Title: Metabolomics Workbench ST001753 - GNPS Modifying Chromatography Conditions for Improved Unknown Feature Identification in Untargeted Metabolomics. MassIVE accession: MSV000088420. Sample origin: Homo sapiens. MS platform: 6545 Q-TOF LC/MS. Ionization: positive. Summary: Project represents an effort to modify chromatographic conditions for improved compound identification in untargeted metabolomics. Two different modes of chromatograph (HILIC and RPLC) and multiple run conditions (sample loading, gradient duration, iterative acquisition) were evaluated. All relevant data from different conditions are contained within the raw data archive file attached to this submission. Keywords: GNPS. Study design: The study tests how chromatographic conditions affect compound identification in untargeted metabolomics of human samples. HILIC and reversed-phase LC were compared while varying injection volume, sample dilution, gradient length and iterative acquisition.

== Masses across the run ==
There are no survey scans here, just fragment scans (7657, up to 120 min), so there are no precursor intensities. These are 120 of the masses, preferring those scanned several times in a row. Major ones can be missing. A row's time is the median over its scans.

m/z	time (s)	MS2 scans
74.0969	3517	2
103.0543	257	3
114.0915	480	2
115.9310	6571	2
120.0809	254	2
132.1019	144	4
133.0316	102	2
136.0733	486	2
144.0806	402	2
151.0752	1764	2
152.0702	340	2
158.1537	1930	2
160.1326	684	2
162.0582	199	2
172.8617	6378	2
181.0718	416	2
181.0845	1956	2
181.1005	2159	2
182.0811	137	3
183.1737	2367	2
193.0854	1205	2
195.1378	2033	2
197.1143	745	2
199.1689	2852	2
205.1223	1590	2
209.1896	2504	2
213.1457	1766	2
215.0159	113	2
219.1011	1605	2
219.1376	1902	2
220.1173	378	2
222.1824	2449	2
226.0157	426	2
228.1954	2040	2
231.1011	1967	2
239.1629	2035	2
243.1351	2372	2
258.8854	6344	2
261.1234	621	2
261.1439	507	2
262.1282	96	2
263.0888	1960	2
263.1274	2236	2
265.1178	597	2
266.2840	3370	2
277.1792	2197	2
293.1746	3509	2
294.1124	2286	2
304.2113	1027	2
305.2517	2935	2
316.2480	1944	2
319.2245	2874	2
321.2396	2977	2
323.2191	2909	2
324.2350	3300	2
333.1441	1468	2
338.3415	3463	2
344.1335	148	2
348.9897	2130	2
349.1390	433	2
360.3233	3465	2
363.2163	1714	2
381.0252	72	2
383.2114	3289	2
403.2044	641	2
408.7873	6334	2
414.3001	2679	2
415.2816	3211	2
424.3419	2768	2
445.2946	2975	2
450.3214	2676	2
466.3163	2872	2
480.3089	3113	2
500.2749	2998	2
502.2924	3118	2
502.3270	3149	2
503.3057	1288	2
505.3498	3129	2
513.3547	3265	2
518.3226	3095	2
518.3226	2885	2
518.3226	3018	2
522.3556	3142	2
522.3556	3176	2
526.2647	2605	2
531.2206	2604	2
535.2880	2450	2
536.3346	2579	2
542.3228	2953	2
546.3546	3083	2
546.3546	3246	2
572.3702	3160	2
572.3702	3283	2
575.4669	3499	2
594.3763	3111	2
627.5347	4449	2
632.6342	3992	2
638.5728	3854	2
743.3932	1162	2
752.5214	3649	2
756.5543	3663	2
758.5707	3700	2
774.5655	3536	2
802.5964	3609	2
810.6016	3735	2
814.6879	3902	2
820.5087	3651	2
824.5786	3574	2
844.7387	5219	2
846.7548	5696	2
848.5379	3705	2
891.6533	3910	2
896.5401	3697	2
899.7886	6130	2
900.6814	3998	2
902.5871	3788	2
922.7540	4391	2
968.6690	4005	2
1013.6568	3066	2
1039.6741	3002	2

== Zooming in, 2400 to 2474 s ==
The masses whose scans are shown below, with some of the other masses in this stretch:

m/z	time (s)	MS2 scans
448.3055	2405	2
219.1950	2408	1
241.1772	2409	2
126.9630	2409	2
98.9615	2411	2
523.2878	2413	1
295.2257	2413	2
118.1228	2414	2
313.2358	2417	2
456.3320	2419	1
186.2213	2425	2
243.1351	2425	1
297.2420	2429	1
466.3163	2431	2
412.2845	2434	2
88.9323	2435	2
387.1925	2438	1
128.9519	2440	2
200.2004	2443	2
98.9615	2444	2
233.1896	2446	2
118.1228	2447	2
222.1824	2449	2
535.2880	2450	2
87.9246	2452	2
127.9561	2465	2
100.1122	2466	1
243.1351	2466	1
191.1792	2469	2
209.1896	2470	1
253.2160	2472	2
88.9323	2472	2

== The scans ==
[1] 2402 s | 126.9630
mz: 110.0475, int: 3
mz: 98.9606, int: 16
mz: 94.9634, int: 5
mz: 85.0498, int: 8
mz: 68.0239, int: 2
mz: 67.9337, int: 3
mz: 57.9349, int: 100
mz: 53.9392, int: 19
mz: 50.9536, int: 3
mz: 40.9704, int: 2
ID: Likely inorganic or metal-containing ion.

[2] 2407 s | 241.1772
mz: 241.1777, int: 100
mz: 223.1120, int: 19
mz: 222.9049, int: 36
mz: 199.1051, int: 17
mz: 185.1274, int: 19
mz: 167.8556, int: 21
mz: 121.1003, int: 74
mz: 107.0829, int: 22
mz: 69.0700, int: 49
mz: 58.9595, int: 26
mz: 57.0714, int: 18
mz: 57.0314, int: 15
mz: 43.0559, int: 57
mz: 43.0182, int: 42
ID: Best ion formula, uncertain: C12H26NaO3+.

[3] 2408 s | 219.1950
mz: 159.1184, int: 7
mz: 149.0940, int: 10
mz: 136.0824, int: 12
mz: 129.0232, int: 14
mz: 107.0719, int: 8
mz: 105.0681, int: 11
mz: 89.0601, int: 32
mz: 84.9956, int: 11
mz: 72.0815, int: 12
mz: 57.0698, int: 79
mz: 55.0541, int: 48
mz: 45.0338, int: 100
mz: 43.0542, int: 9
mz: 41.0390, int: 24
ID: Ion C12H27O3+, likely [M+H]+ of C12H26O3; structure open.
Annotated peaks: 41.0390 C3H5+; 43.0542 C3H7+; 45.0338 C2H5O+; 55.0541 C4H7+; 57.0698 C4H9+
Structure candidates for C12H26O3 [M+H]+, most likely first: 2-(2-octoxyethoxy)ethanol, CCCCCCCCOCCOCCO: 0.37; 1-[2-(2-butoxyethoxy)ethoxy]butane, CCCCOCCOCCOCCCC: 0.04; not listed: 0.59

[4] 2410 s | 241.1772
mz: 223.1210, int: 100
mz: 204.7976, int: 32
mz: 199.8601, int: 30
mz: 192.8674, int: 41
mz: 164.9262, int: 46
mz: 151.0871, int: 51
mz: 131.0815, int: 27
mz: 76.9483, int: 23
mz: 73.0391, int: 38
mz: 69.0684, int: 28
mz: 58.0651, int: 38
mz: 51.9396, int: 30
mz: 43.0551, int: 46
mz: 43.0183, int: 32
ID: Elutes with scan 3, and the two masses fit one molecule, C12H26O3, as [M+H]+ there and [M+Na]+ here. The ion is then C12H26NaO3+.

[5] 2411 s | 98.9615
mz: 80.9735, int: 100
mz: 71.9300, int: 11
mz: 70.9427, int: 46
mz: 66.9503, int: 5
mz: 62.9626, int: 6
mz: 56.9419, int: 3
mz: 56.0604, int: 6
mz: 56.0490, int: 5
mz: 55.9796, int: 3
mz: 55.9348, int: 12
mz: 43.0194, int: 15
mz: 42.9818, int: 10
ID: Likely inorganic or metal-containing ion.

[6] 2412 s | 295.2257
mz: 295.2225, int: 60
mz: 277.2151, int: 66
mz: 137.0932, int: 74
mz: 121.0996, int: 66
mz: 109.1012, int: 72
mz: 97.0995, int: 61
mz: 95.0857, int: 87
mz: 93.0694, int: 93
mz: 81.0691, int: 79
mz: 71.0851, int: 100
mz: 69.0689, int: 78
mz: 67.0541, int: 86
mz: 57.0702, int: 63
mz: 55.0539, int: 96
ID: C18H30O3, [M+H]+: FA 18:3;O or an isomer (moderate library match). Belongs to fatty acid.
Annotated peaks: 55.0539 C4H7+; 57.0702 C4H9+; 67.0541 C5H7+; 69.0689 C5H9+; 71.0851 C5H11+; 81.0691 C6H9+; 93.0694 C7H9+; 95.0857 C7H11+; 109.1012 C8H13+; 277.2151 C18H29O2+ loss of H2O

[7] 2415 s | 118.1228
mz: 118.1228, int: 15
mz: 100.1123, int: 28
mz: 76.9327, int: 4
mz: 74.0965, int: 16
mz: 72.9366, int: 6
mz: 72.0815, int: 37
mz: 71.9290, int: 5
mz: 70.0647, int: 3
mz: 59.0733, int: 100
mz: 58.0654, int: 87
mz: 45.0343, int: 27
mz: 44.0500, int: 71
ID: Likely N,N-Diethylethanolamine, CCN(CC)CCO (C6H15NO, [M+H]+). Likely class: Organonitrogen compounds.
Annotated peaks: 44.0500 C2H6N+ loss of C4H10O; 45.0343 C2H5O+ loss of C4H11N; 58.0654 C3H8N+ loss of C3H8O; 72.0815 C4H10N+ loss of C2H6O; 74.0965 C4H12N+ loss of C2H4O; 100.1123 C6H14N+ loss of H2O; 118.1228 C6H16NO+ precursor
Structure candidates for C6H15NO [M+H]+, most likely first: N,N-Diethylethanolamine, CCN(CC)CCO: 0.80; not listed: 0.20

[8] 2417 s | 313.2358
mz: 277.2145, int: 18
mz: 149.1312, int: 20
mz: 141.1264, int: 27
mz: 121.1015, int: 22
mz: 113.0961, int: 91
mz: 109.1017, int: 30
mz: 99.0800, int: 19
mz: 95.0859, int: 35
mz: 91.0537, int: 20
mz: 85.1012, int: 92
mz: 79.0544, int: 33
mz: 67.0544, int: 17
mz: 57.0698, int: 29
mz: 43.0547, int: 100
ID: Composition C18H33O4+; not identified further.
Annotated peaks: 43.0547 C3H7+; 57.0698 C4H9+; 67.0544 C5H7+; 79.0544 C6H7+; 85.1012 C6H13+; 91.0537 C7H7+; 95.0859 C7H11+; 99.0800 C6H11O+; 109.1017 C8H13+; 113.0961 C7H13O+; 121.1015 C9H13+; 141.1264 C9H17O+; 149.1312 C11H17+; 277.2145 C18H29O2+ loss of 2 H2O

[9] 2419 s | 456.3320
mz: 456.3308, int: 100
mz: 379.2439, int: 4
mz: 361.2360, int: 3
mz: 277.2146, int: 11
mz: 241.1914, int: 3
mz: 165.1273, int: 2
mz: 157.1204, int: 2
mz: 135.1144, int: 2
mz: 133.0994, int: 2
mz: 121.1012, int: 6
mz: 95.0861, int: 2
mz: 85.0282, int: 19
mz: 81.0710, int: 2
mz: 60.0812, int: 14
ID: Fragments are those of a acylcarnitine. Mass fits CAR 18:2;O2, C25H45NO6, as [M+H]+.
Annotated peaks: 60.0812 C3H10N+; 85.0282 C4H5O2+; 95.0861 C7H11+; 121.1012 C9H13+; 165.1273 C11H17O+; 277.2146 C18H29O2+; 361.2360 C22H33O4+; 456.3308 C25H46NO6+ precursor

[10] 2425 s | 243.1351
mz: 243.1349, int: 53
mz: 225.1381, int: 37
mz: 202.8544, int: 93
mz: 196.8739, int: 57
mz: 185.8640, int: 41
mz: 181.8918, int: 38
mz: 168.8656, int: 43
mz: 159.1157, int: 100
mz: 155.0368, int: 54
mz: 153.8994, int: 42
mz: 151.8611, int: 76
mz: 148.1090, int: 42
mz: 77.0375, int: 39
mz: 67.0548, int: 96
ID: By mass alone: 159.1157 C12H15+, 67.0548 C5H7+. No confident formula. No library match.

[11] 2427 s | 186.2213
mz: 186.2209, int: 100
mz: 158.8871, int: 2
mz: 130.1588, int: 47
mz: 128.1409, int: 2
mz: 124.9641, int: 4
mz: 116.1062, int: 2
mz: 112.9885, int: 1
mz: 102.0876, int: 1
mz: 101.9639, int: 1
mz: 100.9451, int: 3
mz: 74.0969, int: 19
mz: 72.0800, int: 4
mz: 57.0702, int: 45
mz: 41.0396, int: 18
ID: Best ion formula, uncertain: C12H28N+. The call may need more than this one scan.
Annotated peaks: 57.0702 C4H9+; 72.0800 C4H10N+; 74.0969 C4H12N+; 130.1588 C8H20N+ loss of C4H8; 186.2209 C12H28N+ precursor

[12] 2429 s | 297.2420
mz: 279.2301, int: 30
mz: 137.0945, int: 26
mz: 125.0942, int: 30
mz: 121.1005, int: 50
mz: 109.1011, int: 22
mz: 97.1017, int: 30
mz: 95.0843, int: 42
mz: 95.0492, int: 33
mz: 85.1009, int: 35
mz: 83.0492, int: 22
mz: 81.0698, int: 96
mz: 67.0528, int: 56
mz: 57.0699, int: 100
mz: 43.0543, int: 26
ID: Composition C18H33O3+; not identified further.
Annotated peaks: 43.0543 C3H7+; 57.0699 C4H9+; 81.0698 C6H9+; 83.0492 C5H7O+; 85.1009 C6H13+; 95.0492 C6H7O+; 97.1017 C7H13+; 109.1011 C8H13+; 121.1005 C9H13+; 279.2301 C18H31O2+ loss of H2O

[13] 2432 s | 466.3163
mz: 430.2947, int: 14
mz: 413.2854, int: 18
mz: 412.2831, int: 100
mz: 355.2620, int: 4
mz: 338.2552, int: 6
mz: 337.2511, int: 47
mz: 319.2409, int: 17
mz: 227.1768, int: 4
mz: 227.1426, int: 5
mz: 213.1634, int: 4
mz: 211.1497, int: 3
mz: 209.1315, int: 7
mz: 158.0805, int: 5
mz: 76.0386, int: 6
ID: [M+H]+ of glycocholic acid (C26H43NO6); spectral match. C12(C)C(O)CC3C(C(O)CC4CC(O)CCC43C)C1CCC2C(C)CCC(=O)NCC(=O)O. Belongs to Steroids and steroid derivatives.
Annotated peaks: 76.0386 C2H6NO2+; 158.0805 C7H12NO3+ (piece *C(C)CCC(=O)NCC(=O)O); 209.1315 C16H17+; 213.1634 C16H21+; 227.1426 C16H19O+; 319.2409 C24H31+; 337.2511 C24H33O+; 412.2831 C26H38NO3+ loss of 3 H2O; 430.2947 C26H40NO4+ loss of 2 H2O

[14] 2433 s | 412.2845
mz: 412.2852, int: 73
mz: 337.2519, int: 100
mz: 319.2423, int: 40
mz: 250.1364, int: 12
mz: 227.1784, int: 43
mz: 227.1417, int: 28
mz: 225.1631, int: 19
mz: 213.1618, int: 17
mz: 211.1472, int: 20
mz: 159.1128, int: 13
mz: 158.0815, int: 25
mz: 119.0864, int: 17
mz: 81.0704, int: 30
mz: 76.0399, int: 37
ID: Best ion formula, uncertain: C26H38NO3+. Possibly formed in the source.
Annotated peaks: 76.0399 C2H6NO2+; 81.0704 C6H9+; 158.0815 C7H12NO3+; 211.1472 C16H19+; 225.1631 C17H21+; 227.1417 C16H19O+; 227.1784 C17H23+; 319.2423 C24H31+ loss of C2H7NO3; 337.2519 C24H33O+ loss of C2H5NO2; 412.2852 C26H38NO3+ precursor

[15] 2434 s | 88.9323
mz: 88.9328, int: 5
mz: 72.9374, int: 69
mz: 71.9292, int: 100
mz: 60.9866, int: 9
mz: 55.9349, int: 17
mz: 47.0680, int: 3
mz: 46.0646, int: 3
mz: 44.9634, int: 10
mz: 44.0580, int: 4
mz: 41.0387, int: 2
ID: Likely inorganic or metal-containing ion.

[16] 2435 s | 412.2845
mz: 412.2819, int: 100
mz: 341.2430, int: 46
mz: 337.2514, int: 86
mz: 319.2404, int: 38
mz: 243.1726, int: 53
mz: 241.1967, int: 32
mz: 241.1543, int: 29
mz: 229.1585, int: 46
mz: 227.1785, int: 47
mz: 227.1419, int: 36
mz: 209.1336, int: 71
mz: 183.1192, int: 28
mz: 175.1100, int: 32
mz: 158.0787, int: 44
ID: Composition C26H38NO3+; not identified further. Possibly formed in the source.

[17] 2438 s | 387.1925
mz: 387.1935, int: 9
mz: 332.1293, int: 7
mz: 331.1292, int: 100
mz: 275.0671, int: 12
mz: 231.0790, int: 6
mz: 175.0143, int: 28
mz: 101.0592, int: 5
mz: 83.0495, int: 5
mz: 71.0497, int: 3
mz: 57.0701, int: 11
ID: Best ion formula, uncertain: C21H27N2O5+.
Annotated peaks: 57.0701 C4H9+; 83.0495 C5H7O+; 101.0592 C5H9O2+; 275.0671 C13H11N2O5+; 331.1292 C17H19N2O5+ loss of C4H8; 387.1935 C21H27N2O5+ precursor

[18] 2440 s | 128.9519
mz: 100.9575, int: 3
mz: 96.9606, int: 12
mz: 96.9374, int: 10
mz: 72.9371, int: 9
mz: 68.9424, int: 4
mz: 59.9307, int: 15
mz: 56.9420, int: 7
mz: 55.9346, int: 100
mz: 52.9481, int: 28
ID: Likely inorganic or metal-containing ion.

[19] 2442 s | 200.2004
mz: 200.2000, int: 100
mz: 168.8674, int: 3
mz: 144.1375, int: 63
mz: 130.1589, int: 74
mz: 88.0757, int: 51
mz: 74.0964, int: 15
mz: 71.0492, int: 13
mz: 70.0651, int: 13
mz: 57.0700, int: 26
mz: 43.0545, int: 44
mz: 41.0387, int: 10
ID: Ion C12H26NO+, likely [M+H]+ of C12H25NO; structure open.
Annotated peaks: 41.0387 C3H5+; 43.0545 C3H7+; 57.0700 C4H9+; 70.0651 C4H8N+; 71.0492 C4H7O+; 74.0964 C4H12N+; 88.0757 C4H10NO+; 130.1589 C8H20N+ loss of C4H6O; 144.1375 C8H18NO+ loss of C4H8; 200.2000 C12H26NO+ precursor
Structure candidates for C12H25NO [M+H]+, most likely first: N,N-dibutylbutanamide, CCCCN(CCCC)C(=O)CCC: 0.47; not listed: 0.53

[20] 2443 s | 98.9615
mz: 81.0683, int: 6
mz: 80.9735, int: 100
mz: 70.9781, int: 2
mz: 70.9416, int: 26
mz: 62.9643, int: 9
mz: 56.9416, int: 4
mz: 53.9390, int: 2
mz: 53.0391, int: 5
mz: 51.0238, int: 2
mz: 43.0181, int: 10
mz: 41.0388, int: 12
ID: Likely inorganic or metal-containing ion.

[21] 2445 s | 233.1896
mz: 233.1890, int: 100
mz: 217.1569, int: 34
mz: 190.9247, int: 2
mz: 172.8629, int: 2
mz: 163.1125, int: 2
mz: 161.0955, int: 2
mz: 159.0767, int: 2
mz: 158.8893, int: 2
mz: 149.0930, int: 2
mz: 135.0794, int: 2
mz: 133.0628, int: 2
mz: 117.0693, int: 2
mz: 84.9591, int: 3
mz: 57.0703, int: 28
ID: Best ion formula, uncertain: C16H25O+. The call may need more than this one scan.

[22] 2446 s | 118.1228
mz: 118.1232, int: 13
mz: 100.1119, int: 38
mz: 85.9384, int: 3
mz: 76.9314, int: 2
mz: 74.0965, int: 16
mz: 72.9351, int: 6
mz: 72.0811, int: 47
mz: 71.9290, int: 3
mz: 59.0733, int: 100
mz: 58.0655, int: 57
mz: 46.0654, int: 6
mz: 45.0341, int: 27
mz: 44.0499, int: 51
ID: Likely N,N-Diethylethanolamine, CCN(CC)CCO (C6H15NO, [M+H]+).
Annotated peaks: 44.0499 C2H6N+ loss of C4H10O; 45.0341 C2H5O+ loss of C4H11N; 46.0654 C2H8N+ loss of C4H8O; 58.0655 C3H8N+ loss of C3H8O; 72.0811 C4H10N+ loss of C2H6O; 74.0965 C4H12N+ loss of C2H4O; 100.1119 C6H14N+ loss of H2O; 118.1232 C6H16NO+ precursor
Structure candidates for C6H15NO [M+H]+, most likely first: N,N-Diethylethanolamine, CCN(CC)CCO: 0.80; not listed: 0.20

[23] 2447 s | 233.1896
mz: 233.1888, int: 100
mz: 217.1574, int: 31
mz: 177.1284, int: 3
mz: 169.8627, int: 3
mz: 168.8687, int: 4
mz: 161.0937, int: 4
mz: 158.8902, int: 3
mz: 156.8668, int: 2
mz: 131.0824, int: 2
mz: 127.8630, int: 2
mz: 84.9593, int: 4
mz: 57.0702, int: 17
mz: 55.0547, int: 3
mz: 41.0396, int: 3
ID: Best ion formula, uncertain: C16H25O+. The call may need more than this one scan.
Annotated peaks: 55.0547 C4H7+; 57.0702 C4H9+; 217.1574 C15H21O+ loss of CH4; 233.1888 C16H25O+ precursor

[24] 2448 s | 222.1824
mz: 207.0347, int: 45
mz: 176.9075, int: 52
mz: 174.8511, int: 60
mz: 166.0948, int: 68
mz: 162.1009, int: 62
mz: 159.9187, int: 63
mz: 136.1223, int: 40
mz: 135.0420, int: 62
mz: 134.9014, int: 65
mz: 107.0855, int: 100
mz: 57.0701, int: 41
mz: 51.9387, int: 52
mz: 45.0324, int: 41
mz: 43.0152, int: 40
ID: Best ion formula, uncertain: C12H25NNaO+. This ion alone may not settle the call. Some main peaks are unassigned, so the spectrum may be mixed.

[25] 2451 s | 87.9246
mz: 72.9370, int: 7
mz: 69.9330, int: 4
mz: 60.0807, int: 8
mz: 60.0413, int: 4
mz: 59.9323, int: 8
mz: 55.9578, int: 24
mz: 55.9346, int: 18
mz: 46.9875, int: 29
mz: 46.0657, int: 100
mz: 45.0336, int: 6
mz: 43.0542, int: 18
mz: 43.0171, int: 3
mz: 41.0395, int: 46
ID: No confident formula. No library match.

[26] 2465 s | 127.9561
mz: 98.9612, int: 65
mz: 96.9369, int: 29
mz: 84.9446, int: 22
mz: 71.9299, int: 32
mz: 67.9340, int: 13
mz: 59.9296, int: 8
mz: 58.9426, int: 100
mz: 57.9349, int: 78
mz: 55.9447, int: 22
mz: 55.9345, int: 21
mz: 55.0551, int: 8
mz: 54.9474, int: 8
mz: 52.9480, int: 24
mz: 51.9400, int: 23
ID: Likely inorganic or metal-containing ion.

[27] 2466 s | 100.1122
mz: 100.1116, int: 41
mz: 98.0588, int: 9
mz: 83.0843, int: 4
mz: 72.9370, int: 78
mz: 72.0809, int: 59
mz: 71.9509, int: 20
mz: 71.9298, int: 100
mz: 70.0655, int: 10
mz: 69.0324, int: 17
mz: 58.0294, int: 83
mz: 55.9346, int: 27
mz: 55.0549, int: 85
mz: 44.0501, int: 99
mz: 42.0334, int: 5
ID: Ion C6H14N+, likely [M+H]+ of C6H13N; structure open.

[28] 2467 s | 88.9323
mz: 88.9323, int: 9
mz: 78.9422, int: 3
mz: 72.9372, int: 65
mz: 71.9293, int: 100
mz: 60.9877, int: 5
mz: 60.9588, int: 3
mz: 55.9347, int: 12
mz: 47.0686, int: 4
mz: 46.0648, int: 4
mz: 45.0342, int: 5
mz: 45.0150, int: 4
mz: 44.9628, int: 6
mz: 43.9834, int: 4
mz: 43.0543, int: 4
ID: Likely inorganic or metal-containing ion.

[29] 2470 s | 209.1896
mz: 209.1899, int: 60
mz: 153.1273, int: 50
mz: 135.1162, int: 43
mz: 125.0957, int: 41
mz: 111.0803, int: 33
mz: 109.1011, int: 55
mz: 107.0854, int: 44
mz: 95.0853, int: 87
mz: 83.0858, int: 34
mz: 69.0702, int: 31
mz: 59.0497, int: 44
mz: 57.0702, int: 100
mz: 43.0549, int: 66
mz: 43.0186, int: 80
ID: Composition C14H25O+; not identified further.
Annotated peaks: 43.0186 C2H3O+; 43.0549 C3H7+; 57.0702 C4H9+; 59.0497 C3H7O+; 69.0702 C5H9+; 83.0858 C6H11+; 95.0853 C7H11+; 107.0854 C8H11+; 109.1011 C8H13+; 111.0803 C7H11O+ loss of C7H14; 125.0957 C8H13O+ loss of C6H12; 135.1162 C10H15+ loss of C4H10O; 153.1273 C10H17O+ loss of C4H8; 209.1899 C14H25O+ precursor

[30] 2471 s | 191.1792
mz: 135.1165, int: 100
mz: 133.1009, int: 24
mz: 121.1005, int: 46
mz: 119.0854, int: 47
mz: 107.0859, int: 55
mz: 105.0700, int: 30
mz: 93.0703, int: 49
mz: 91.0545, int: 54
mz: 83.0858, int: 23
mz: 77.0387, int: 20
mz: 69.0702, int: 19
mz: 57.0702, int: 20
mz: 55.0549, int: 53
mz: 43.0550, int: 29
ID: Composition C14H23+; not identified further.
Annotated peaks: 43.0550 C3H7+; 55.0549 C4H7+; 57.0702 C4H9+; 69.0702 C5H9+; 77.0387 C6H5+; 83.0858 C6H11+; 91.0545 C7H7+; 93.0703 C7H9+ loss of C7H14; 105.0700 C8H9+ loss of C6H14; 107.0859 C8H11+ loss of C6H12; 119.0854 C9H11+ loss of C5H12; 121.1005 C9H13+ loss of C5H10; 133.1009 C10H13+ loss of C4H10; 135.1165 C10H15+ loss of C4H8

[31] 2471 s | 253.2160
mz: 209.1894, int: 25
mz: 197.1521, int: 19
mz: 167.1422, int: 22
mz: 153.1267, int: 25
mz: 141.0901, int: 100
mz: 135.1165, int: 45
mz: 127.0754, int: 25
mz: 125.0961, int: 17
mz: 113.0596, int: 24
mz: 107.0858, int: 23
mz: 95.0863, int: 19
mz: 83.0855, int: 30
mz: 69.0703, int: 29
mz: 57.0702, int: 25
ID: Ion C16H29O2+, likely [M+H]+ of C16H28O2; structure open.
Annotated peaks: 57.0702 C4H9+; 69.0703 C5H9+; 83.0855 C6H11+; 107.0858 C8H11+; 113.0596 C6H9O2+; 125.0961 C8H13O+; 127.0754 C7H11O2+; 135.1165 C10H15+; 141.0901 C8H13O2+; 153.1267 C10H17O+; 167.1422 C11H19O+ loss of C5H10O; 197.1521 C12H21O2+ loss of C4H8; 209.1894 C14H25O+ loss of C2H4O

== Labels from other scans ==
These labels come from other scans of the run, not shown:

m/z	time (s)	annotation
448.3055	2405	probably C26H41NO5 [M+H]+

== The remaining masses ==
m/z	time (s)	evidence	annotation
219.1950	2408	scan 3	probably C12H26O3 [M+H]+
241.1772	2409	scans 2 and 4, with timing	probably [M+Na]+ of the molecule that gives 219.1950 (C12H26O3)
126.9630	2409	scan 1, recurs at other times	probably an inorganic or metal-containing ion (perhaps background, or a peak's tail)
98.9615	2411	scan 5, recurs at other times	probably an inorganic or metal-containing ion (perhaps background, or a peak's tail)
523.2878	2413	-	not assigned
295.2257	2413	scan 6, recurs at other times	tentatively FA 18:3;O or an isomer, C18H30O3 [M+H]+ (perhaps background, or a peak's tail)
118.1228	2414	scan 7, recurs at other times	likely N,N-Diethylethanolamine, C6H15NO [M+H]+, usually a lab contaminant (perhaps background, or a peak's tail)
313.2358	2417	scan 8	C18H33O4+
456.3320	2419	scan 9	CAR 18:2;O2, C25H45NO6 [M+H]+
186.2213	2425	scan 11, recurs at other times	tentatively C12H28N+ (perhaps background, or a peak's tail)
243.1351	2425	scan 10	not assigned
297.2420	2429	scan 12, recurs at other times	C18H33O3+ (perhaps background, or a peak's tail)
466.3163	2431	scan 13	putatively glycocholic acid, C26H43NO6 [M+H]+
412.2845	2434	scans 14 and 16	tentatively C26H38NO3+
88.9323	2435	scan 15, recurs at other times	probably an inorganic or metal-containing ion (perhaps background, or a peak's tail)
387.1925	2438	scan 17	tentatively C21H27N2O5+
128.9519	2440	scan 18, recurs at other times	probably an inorganic or metal-containing ion (perhaps background, or a peak's tail)
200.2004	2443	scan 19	probably C12H25NO [M+H]+
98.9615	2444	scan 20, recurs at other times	probably an inorganic or metal-containing ion (perhaps background, or a peak's tail)
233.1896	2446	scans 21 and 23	tentatively C16H25O+
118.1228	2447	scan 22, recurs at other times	likely N,N-Diethylethanolamine, C6H15NO [M+H]+, usually a lab contaminant (perhaps background, or a peak's tail)
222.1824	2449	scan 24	tentatively C12H25NNaO+ (the spectrum may be mixed)
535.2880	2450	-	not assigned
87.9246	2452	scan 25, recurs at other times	not assigned (perhaps background, or a peak's tail)
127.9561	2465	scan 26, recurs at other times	probably an inorganic or metal-containing ion (perhaps background, or a peak's tail)
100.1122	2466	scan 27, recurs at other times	probably C6H13N [M+H]+ (perhaps background, or a peak's tail)
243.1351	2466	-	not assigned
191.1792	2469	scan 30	C14H23+
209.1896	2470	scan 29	C14H25O+
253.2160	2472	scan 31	probably C16H28O2 [M+H]+
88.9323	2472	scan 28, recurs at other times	probably an inorganic or metal-containing ion (perhaps background, or a peak's tail)

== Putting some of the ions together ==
- At 2408 s, 2 masses probably come from one molecule, C12H26O3: 219.1950 [M+H]+ and 241.1772 [M+Na]+.